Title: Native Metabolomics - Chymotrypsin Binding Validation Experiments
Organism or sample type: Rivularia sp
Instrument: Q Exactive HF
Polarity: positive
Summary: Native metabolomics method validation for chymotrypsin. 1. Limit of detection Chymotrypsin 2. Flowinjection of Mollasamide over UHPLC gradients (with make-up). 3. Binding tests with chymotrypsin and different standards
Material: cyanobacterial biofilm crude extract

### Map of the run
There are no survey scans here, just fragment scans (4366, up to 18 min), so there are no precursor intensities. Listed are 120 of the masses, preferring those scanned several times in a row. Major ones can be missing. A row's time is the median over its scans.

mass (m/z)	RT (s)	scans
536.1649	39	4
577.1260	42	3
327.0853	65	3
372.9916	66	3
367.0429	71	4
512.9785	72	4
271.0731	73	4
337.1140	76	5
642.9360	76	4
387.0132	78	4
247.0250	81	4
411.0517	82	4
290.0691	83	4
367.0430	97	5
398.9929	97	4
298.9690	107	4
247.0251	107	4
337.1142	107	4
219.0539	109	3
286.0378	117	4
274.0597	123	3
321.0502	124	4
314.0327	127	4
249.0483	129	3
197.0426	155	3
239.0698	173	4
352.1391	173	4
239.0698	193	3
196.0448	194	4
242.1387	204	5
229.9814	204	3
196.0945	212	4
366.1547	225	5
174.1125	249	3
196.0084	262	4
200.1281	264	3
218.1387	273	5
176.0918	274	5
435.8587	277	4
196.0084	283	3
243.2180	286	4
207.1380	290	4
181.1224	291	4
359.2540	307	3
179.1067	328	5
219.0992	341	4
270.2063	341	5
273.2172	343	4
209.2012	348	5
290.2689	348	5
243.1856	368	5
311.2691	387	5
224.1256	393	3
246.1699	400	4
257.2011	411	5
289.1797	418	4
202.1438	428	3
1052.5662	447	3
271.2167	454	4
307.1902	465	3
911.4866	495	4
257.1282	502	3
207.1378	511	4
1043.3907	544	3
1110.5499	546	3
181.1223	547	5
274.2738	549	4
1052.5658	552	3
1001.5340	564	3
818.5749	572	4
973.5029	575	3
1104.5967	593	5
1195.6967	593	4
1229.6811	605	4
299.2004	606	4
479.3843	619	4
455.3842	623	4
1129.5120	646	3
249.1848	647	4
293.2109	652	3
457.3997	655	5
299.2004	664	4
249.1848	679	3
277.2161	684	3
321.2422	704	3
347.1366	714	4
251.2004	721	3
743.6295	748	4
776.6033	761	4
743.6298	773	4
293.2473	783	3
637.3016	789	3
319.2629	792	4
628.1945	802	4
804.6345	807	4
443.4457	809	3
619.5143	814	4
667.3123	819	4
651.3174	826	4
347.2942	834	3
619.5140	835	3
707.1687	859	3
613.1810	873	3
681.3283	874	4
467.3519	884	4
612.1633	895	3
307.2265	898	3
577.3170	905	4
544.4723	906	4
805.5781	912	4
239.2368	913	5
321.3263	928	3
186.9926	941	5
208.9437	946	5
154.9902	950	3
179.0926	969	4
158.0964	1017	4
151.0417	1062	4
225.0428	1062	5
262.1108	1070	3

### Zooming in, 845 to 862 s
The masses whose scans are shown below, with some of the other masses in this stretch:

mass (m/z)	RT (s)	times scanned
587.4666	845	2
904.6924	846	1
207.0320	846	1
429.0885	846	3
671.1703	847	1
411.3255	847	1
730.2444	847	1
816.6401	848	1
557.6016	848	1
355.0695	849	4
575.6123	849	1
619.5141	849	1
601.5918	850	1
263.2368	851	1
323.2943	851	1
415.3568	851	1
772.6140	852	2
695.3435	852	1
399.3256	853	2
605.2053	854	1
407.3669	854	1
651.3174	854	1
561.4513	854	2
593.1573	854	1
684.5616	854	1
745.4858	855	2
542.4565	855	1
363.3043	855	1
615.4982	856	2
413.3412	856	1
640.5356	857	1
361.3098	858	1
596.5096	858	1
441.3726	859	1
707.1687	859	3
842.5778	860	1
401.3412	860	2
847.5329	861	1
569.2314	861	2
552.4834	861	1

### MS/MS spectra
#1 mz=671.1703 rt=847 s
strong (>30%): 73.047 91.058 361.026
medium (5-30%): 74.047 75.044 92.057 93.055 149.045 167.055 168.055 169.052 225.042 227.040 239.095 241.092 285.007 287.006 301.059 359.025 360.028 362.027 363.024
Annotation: Low-mass fragments fit 149.045 C5H9O5+, 93.055 C3H9O3+, 75.044 C3H7O2+.

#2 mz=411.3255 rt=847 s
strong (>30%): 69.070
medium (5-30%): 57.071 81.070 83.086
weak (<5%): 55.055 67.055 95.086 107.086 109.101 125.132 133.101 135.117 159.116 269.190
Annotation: Composition C28H43O2+; not identified further. (p = 1.00).
Annotated peaks: 269.190: C19H25O+; 135.117: C10H15+; 125.132: C9H17+; 109.101: C8H13+; 95.086: C7H11+; 83.086: C6H11+; 81.070: C6H9+; 69.070: C5H9+; 57.071: C4H9+; 55.055: C4H7+

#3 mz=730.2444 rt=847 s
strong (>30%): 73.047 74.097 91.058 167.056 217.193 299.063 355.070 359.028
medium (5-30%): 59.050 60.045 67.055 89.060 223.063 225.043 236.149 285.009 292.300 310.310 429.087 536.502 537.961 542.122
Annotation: Low-mass fragments fit 89.060 C4H9O2+, 74.097 C4H12N+, 67.055 C5H7+.

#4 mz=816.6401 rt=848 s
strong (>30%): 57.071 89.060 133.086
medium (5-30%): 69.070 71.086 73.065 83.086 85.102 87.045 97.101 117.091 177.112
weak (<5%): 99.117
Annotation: Ion C42H90NO13+, likely [M+NH4]+ of C42H86O13; structure open. (p = 0.98).
Candidates for C42H86O13 [M+NH4]+, with the chance of each: CCCCCCCCCCCCCCCCCCOCCOCCOCCOCCOCCOCCOCCOCCOCCOCCOCCOCCO (49%); not listed (51%)
Annotated peaks: 177.112: C8H17O4+; 133.086: C6H13O3+; 117.091: C6H13O2+; 97.101: C7H13+; 89.060: C4H9O2+; 87.045: C4H7O2+; 85.102: C6H13+; 83.086: C6H11+; 73.065: C4H9O+; 71.086: C5H11+; 69.070: C5H9+; 57.071: C4H9+

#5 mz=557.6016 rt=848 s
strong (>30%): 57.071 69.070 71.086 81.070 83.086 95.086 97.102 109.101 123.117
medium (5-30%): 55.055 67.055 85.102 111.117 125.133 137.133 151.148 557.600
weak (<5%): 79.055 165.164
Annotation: Ion formula probably C40H77+. (p = 0.87).
Annotated peaks: 557.600: precursor; 165.164: C12H21+; 151.148: C11H19+; 137.133: C10H17+; 125.133: C9H17+; 123.117: C9H15+; 111.117: C8H15+; 109.101: C8H13+; 97.102: C7H13+; 95.086: C7H11+; 85.102: C6H13+; 83.086: C6H11+; 81.070: C6H9+; 71.086: C5H11+; 69.070: C5H9+; 67.055: C5H7+; 57.071: C4H9+; 55.055: C4H7+

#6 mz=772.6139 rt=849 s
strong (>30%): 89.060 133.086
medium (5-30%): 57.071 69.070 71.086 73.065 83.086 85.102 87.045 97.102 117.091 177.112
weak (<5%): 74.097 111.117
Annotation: Tentatively CCCCCCCCCCCCCCCCCCOCCOCCOCCOCCOCCOCCOCCOCCOCCOCCOCCO or a related isomer (C40H82O12, [M+NH4]+). (p = 0.59). Class: Organooxygen compounds.
Annotated peaks: 177.112: C8H17O4+; 133.086: C6H13O3+; 117.091: C6H13O2+; 97.102: C7H13+; 89.060: C4H9O2+; 87.045: C4H7O2+; 85.102: C6H13+; 83.086: C6H11+; 73.065: C4H9O+; 71.086: C5H11+; 69.070: C5H9+; 57.071: C4H9+

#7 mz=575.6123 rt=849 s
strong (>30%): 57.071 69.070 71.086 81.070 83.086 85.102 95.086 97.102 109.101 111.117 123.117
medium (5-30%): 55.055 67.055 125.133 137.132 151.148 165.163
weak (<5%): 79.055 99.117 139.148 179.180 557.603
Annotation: Ion formula probably C40H79O+. (p = 0.81).
Annotated peaks: 179.180: C13H23+; 165.163: C12H21+; 151.148: C11H19+; 137.132: C10H17+; 125.133: C9H17+; 123.117: C9H15+; 111.117: C8H15+; 109.101: C8H13+; 99.117: C7H15+; 97.102: C7H13+; 95.086: C7H11+; 85.102: C6H13+; 83.086: C6H11+; 81.070: C6H9+; 79.055: C6H7+; 71.086: C5H11+; 69.070: C5H9+; 67.055: C5H7+; 57.071: C4H9+; 55.055: C4H7+

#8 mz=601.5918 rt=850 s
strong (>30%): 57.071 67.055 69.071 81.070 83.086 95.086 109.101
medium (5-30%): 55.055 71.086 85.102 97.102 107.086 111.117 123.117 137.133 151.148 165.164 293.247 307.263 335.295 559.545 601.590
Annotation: Ion formula probably C41H77O2+. (p = 0.74).
Annotated peaks: 601.590: precursor; 559.545: C38H71O2+ loss of C3H6; 335.295: C22H39O2+; 307.263: C20H35O2+; 293.247: C19H33O2+; 165.164: C12H21+; 151.148: C11H19+; 137.133: C10H17+; 123.117: C9H15+; 111.117: C8H15+; 109.101: C8H13+; 107.086: C8H11+; 97.102: C7H13+; 95.086: C7H11+; 85.102: C6H13+; 83.086: C6H11+; 81.070: C6H9+; 71.086: C5H11+; 69.071: C5H9+; 67.055: C5H7+; 57.071: C4H9+; 55.055: C4H7+

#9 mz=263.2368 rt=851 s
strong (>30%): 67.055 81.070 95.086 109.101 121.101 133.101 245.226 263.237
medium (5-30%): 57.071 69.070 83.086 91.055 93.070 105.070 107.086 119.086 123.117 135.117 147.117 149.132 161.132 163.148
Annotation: Composition C18H31O+; not identified further. (p = 1.00). Class: Fatty Acyls.
Annotated peaks: 263.237: precursor; 245.226: C18H29+ loss of H2O; 163.148: C12H19+; 161.132: C12H17+; 149.132: C11H17+; 147.117: C11H15+; 135.117: C10H15+; 133.101: C10H13+; 123.117: C9H15+; 121.101: C9H13+; 119.086: C9H11+; 109.101: C8H13+; 107.086: C8H11+; 105.070: C8H9+; 95.086: C7H11+; 93.070: C7H9+; 91.055: C7H7+; 83.086: C6H11+; 81.070: C6H9+; 69.070: C5H9+; 67.055: C5H7+; 57.071: C4H9+

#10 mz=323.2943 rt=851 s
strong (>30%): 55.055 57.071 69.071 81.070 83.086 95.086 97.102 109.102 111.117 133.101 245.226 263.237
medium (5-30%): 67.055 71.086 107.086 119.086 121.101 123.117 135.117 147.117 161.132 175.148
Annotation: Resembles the [M+H]+ spectrum of FA 18:2 (m/z 281.2475); the precursor differs by +C3H6. So [M+H]+ of C21H38O2. Probably C3H6 more (longer chain); the site is not known.
Annotated peaks: 263.237: C18H31O+ loss of C3H8O; 245.226: C18H29+; 175.148: C13H19+; 161.132: C12H17+; 147.117: C11H15+; 135.117: C10H15+; 133.101: C10H13+; 123.117: C9H15+; 121.101: C9H13+; 119.086: C9H11+; 111.117: C8H15+; 109.102: C8H13+; 107.086: C8H11+; 97.102: C7H13+; 95.086: C7H11+; 83.086: C6H11+; 81.070: C6H9+; 71.086: C5H11+; 69.071: C5H9+; 67.055: C5H7+; 57.071: C4H9+

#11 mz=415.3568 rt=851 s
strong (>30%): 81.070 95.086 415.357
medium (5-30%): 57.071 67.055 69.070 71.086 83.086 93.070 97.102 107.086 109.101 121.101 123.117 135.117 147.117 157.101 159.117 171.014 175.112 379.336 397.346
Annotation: Ion C28H47O2+, likely [M+H]+ of C28H46O2; structure open. (p = 0.90). Class: Steroids and steroid derivatives.
Candidates for C28H46O2 [M+H]+, with the chance of each: 7-Ketocampesterol, CC(C)C(C)CCC(C)C1CCC2C3C(=O)C=C4CC(O)CCC4(C)C3CCC12C (21%); CC(C)C(C)CCC(C)C1CCC2C3C(C=O)=C4CC(O)CCC4(C)C3CCC12C (10%); CCC(CCCC1CCC2C3C(=O)C=C4CC(O)CCC4(C)C3CCC12C)C(C)C (10%); CC(CCCC(C)(C)C)C1CCC2C3C(=O)C=C4CC(O)CCC4(C)C3CCC12C (7%); CC(C)CCCC(C)C1CCC2C3CC(=C=O)C4CC(O)CCC4(C)C3CCC12C (7%); not listed (45%)
Annotated peaks: 415.357: precursor; 397.346: C28H45O+ loss of H2O; 175.112: C12H15O+; 159.117: C12H15+; 157.101: C12H13+; 147.117: C11H15+; 135.117: C10H15+; 123.117: C9H15+; 121.101: C9H13+; 109.101: C8H13+; 107.086: C8H11+; 97.102: C7H13+; 95.086: C7H11+; 93.070: C7H9+; 83.086: C6H11+; 81.070: C6H9+; 71.086: C5H11+; 69.070: C5H9+; 67.055: C5H7+; 57.071: C4H9+

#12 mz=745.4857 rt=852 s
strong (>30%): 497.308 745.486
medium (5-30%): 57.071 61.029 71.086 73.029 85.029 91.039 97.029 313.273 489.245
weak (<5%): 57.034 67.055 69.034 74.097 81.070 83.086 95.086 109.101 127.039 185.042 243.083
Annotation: Low-mass fragments fit 127.039 C6H7O3+, 109.101 C8H13+, 97.029 C5H5O2+, 95.086 C7H11+, 91.039 C3H7O3+, 85.029 C4H5O2+, 83.086 C6H11+, 81.070 C6H9+, 74.097 C4H12N+, 73.029 C3H5O2+, 71.086 C5H11+, 69.034 C4H5O+, 67.055 C5H7+.

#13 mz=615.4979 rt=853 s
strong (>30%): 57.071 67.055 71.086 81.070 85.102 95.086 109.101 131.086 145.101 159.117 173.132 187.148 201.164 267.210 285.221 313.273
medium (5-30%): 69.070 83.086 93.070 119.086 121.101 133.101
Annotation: Composition C39H67O5+; not identified further. (p = 0.99).
Annotated peaks: 201.164: C15H21+; 187.148: C14H19+; 173.132: C13H17+; 159.117: C12H15+; 145.101: C11H13+; 133.101: C10H13+; 131.086: C10H11+; 121.101: C9H13+; 119.086: C9H11+; 109.101: C8H13+; 95.086: C7H11+; 93.070: C7H9+; 85.102: C6H13+; 83.086: C6H11+; 81.070: C6H9+; 71.086: C5H11+; 69.070: C5H9+; 67.055: C5H7+; 57.071: C4H9+

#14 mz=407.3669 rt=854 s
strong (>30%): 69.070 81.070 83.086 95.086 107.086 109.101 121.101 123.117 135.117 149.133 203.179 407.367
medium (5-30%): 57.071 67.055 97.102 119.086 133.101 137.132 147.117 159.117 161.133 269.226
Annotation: Composition C30H47+; not identified further. (p = 0.97).
Annotated peaks: 407.367: precursor; 269.226: C20H29+; 203.179: C15H23+; 161.133: C12H17+; 159.117: C12H15+; 149.133: C11H17+; 147.117: C11H15+; 137.132: C10H17+; 135.117: C10H15+; 133.101: C10H13+; 123.117: C9H15+; 121.101: C9H13+; 119.086: C9H11+; 109.101: C8H13+; 107.086: C8H11+; 97.102: C7H13+; 95.086: C7H11+; 83.086: C6H11+; 81.070: C6H9+; 69.070: C5H9+; 67.055: C5H7+; 57.071: C4H9+

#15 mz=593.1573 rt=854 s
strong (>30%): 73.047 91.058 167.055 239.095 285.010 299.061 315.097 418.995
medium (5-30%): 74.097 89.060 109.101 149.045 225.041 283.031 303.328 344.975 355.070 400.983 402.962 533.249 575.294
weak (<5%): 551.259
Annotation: Low-mass fragments fit 149.045 C5H9O5+, 109.101 C8H13+, 89.060 C4H9O2+, 74.097 C4H12N+.

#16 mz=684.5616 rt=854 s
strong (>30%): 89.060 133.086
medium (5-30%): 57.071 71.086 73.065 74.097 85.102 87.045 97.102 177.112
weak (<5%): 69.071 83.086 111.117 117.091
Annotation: Tentatively CCCCCCCCCCCCCCCCCCOCCOCCOCCOCCOCCOCCOCCOCCOCCO or a related isomer (C36H74O10, [M+NH4]+). (p = 0.55). Class: Organooxygen compounds.
Annotated peaks: 117.091: C6H13O2+; 97.102: C7H13+; 87.045: C4H7O2+; 85.102: C6H13+; 83.086: C6H11+; 73.065: C4H9O+; 71.086: C5H11+; 69.071: C5H9+; 57.071: C4H9+

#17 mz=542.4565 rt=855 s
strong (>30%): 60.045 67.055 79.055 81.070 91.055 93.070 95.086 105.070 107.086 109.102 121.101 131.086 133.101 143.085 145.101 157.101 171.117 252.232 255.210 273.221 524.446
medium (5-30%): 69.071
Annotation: Ion formula probably C35H60NO3+. (p = 0.80).
Annotated peaks: 255.210: C19H27+; 252.232: C16H30NO+; 171.117: C13H15+; 157.101: C12H13+; 145.101: C11H13+; 143.085: C11H11+; 133.101: C10H13+; 131.086: C10H11+; 121.101: C9H13+; 109.102: C8H13+; 107.086: C8H11+; 105.070: C8H9+; 95.086: C7H11+; 93.070: C7H9+; 91.055: C7H7+; 81.070: C6H9+; 79.055: C6H7+; 69.071: C5H9+; 67.055: C5H7+; 60.045: C2H6NO+

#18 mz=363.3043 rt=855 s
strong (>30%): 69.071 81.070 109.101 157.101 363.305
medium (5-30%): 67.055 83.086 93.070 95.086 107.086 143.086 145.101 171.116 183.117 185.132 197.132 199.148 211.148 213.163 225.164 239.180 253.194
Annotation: Ion formula probably C27H39+. (p = 0.78).
Annotated peaks: 363.305: precursor; 239.180: C18H23+; 225.164: C17H21+; 211.148: C16H19+; 199.148: C15H19+; 197.132: C15H17+; 185.132: C14H17+; 183.117: C14H15+; 171.116: C13H15+; 157.101: C12H13+; 145.101: C11H13+; 143.086: C11H11+; 109.101: C8H13+; 107.086: C8H11+; 95.086: C7H11+; 93.070: C7H9+; 83.086: C6H11+; 81.070: C6H9+; 69.071: C5H9+; 67.055: C5H7+

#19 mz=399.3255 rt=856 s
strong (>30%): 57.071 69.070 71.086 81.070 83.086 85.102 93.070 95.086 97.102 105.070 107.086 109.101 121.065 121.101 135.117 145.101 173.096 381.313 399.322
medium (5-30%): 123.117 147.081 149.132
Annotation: Composition C27H43O2+; not identified further. (p = 0.99).
Annotated peaks: 399.322: precursor; 173.096: C12H13O+; 149.132: C11H17+; 147.081: C10H11O+; 145.101: C11H13+; 135.117: C10H15+; 123.117: C9H15+; 121.101: C9H13+; 121.065: C8H9O+; 109.101: C8H13+; 107.086: C8H11+; 105.070: C8H9+; 97.102: C7H13+; 95.086: C7H11+; 93.070: C7H9+; 85.102: C6H13+; 83.086: C6H11+; 81.070: C6H9+; 71.086: C5H11+; 69.070: C5H9+; 57.071: C4H9+

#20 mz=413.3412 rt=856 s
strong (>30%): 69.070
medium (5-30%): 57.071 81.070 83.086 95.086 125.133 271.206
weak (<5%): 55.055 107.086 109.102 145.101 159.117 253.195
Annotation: Ion C28H45O2+, likely [M+H]+ of C28H44O2; structure open. (p = 0.95).
Annotated peaks: 271.206: C19H27O+; 125.133: C9H17+; 107.086: C8H11+; 95.086: C7H11+; 83.086: C6H11+; 81.070: C6H9+; 69.070: C5H9+; 57.071: C4H9+

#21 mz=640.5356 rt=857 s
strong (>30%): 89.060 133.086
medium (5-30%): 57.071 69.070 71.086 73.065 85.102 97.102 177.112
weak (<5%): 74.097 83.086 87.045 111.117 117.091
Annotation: Tentatively CCCCCCCCCCCCCCCCCCOCCOCCOCCOCCOCCOCCOCCOCCO or a related isomer (C34H70O9, [M+NH4]+). (p = 0.62). Class: Organooxygen compounds.
Annotated peaks: 97.102: C7H13+; 87.045: C4H7O2+; 85.102: C6H13+; 83.086: C6H11+; 73.065: C4H9O+; 71.086: C5H11+; 69.070: C5H9+; 57.071: C4H9+

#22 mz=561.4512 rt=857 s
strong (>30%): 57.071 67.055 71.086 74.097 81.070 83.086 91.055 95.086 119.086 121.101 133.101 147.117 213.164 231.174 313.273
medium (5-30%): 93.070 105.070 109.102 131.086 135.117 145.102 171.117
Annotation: Ion C35H61O5+, likely [M+H]+ of C35H60O5; structure open. (p = 0.86).
Annotated peaks: 231.174: C16H23O+; 213.164: C16H21+; 171.117: C13H15+; 147.117: C11H15+; 145.102: C11H13+; 135.117: C10H15+; 133.101: C10H13+; 131.086: C10H11+; 121.101: C9H13+; 119.086: C9H11+; 109.102: C8H13+; 105.070: C8H9+; 95.086: C7H11+; 93.070: C7H9+; 91.055: C7H7+; 83.086: C6H11+; 81.070: C6H9+; 71.086: C5H11+; 67.055: C5H7+; 57.071: C4H9+

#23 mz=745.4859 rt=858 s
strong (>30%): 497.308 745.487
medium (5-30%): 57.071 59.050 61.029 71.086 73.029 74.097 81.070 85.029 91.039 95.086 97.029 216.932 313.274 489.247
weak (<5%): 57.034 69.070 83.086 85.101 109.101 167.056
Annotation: Low-mass fragments fit 109.101 C8H13+, 97.029 C5H5O2+, 95.086 C7H11+, 91.039 C3H7O3+, 85.101 C6H13+, 85.029 C4H5O2+, 83.086 C6H11+, 81.070 C6H9+, 74.097 C4H12N+, 73.029 C3H5O2+, 71.086 C5H11+, 69.070 C5H9+, 61.029 C2H5O2+, 59.050 C3H7O+, 57.034 C3H5O+.

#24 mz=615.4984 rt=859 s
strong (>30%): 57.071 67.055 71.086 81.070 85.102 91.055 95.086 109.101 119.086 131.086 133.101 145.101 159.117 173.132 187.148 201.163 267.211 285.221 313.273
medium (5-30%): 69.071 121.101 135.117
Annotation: Composition C39H67O5+; not identified further. (p = 0.99).
Annotated peaks: 285.221: C20H29O+; 267.211: C20H27+; 201.163: C15H21+; 187.148: C14H19+; 173.132: C13H17+; 159.117: C12H15+; 145.101: C11H13+; 135.117: C10H15+; 133.101: C10H13+; 131.086: C10H11+; 121.101: C9H13+; 119.086: C9H11+; 109.101: C8H13+; 95.086: C7H11+; 91.055: C7H7+; 85.102: C6H13+; 81.070: C6H9+; 71.086: C5H11+; 69.071: C5H9+; 67.055: C5H7+; 57.071: C4H9+

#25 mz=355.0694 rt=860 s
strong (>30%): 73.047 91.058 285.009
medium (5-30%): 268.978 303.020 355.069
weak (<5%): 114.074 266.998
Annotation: Likely siloxane background ion. (p = 0.95)

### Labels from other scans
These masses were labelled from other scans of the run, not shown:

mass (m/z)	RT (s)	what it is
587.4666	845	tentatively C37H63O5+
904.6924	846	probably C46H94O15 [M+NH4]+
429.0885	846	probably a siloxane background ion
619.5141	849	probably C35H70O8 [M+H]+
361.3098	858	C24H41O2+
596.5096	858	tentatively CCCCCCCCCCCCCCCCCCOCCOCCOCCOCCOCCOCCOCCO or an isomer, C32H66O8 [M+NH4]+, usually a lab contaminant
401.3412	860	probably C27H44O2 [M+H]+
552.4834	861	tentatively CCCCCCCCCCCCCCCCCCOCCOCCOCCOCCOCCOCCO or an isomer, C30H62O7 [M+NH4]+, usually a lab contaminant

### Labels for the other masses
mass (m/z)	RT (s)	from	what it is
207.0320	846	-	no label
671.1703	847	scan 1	no label
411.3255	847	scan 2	C28H43O2+
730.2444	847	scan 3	no label
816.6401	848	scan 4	probably C42H86O13 [M+NH4]+
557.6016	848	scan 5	tentatively C40H77+
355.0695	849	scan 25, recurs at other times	probably a siloxane background ion (perhaps background, or a peak's tail)
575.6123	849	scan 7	tentatively C40H79O+
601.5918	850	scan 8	tentatively C41H77O2+
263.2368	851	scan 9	C18H31O+
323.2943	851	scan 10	probably C21H38O2 [M+H]+
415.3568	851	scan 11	probably C28H46O2 [M+H]+
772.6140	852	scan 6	tentatively CCCCCCCCCCCCCCCCCCOCCOCCOCCOCCOCCOCCOCCOCCOCCOCCOCCO or an isomer, C40H82O12 [M+NH4]+, usually a lab contaminant
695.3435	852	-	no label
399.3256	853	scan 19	C27H43O2+
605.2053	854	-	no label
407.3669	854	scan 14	C30H47+
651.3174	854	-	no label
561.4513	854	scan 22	probably C35H60O5 [M+H]+
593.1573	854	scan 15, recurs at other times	no label (perhaps background, or a peak's tail)
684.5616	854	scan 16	tentatively CCCCCCCCCCCCCCCCCCOCCOCCOCCOCCOCCOCCOCCOCCOCCO or an isomer, C36H74O10 [M+NH4]+, usually a lab contaminant
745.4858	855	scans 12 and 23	no label
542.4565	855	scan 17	tentatively C35H60NO3+
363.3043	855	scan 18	tentatively C27H39+
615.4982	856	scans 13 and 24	C39H67O5+
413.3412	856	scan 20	probably C28H44O2 [M+H]+
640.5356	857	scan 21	tentatively CCCCCCCCCCCCCCCCCCOCCOCCOCCOCCOCCOCCOCCOCCO or an isomer, C34H70O9 [M+NH4]+, usually a lab contaminant
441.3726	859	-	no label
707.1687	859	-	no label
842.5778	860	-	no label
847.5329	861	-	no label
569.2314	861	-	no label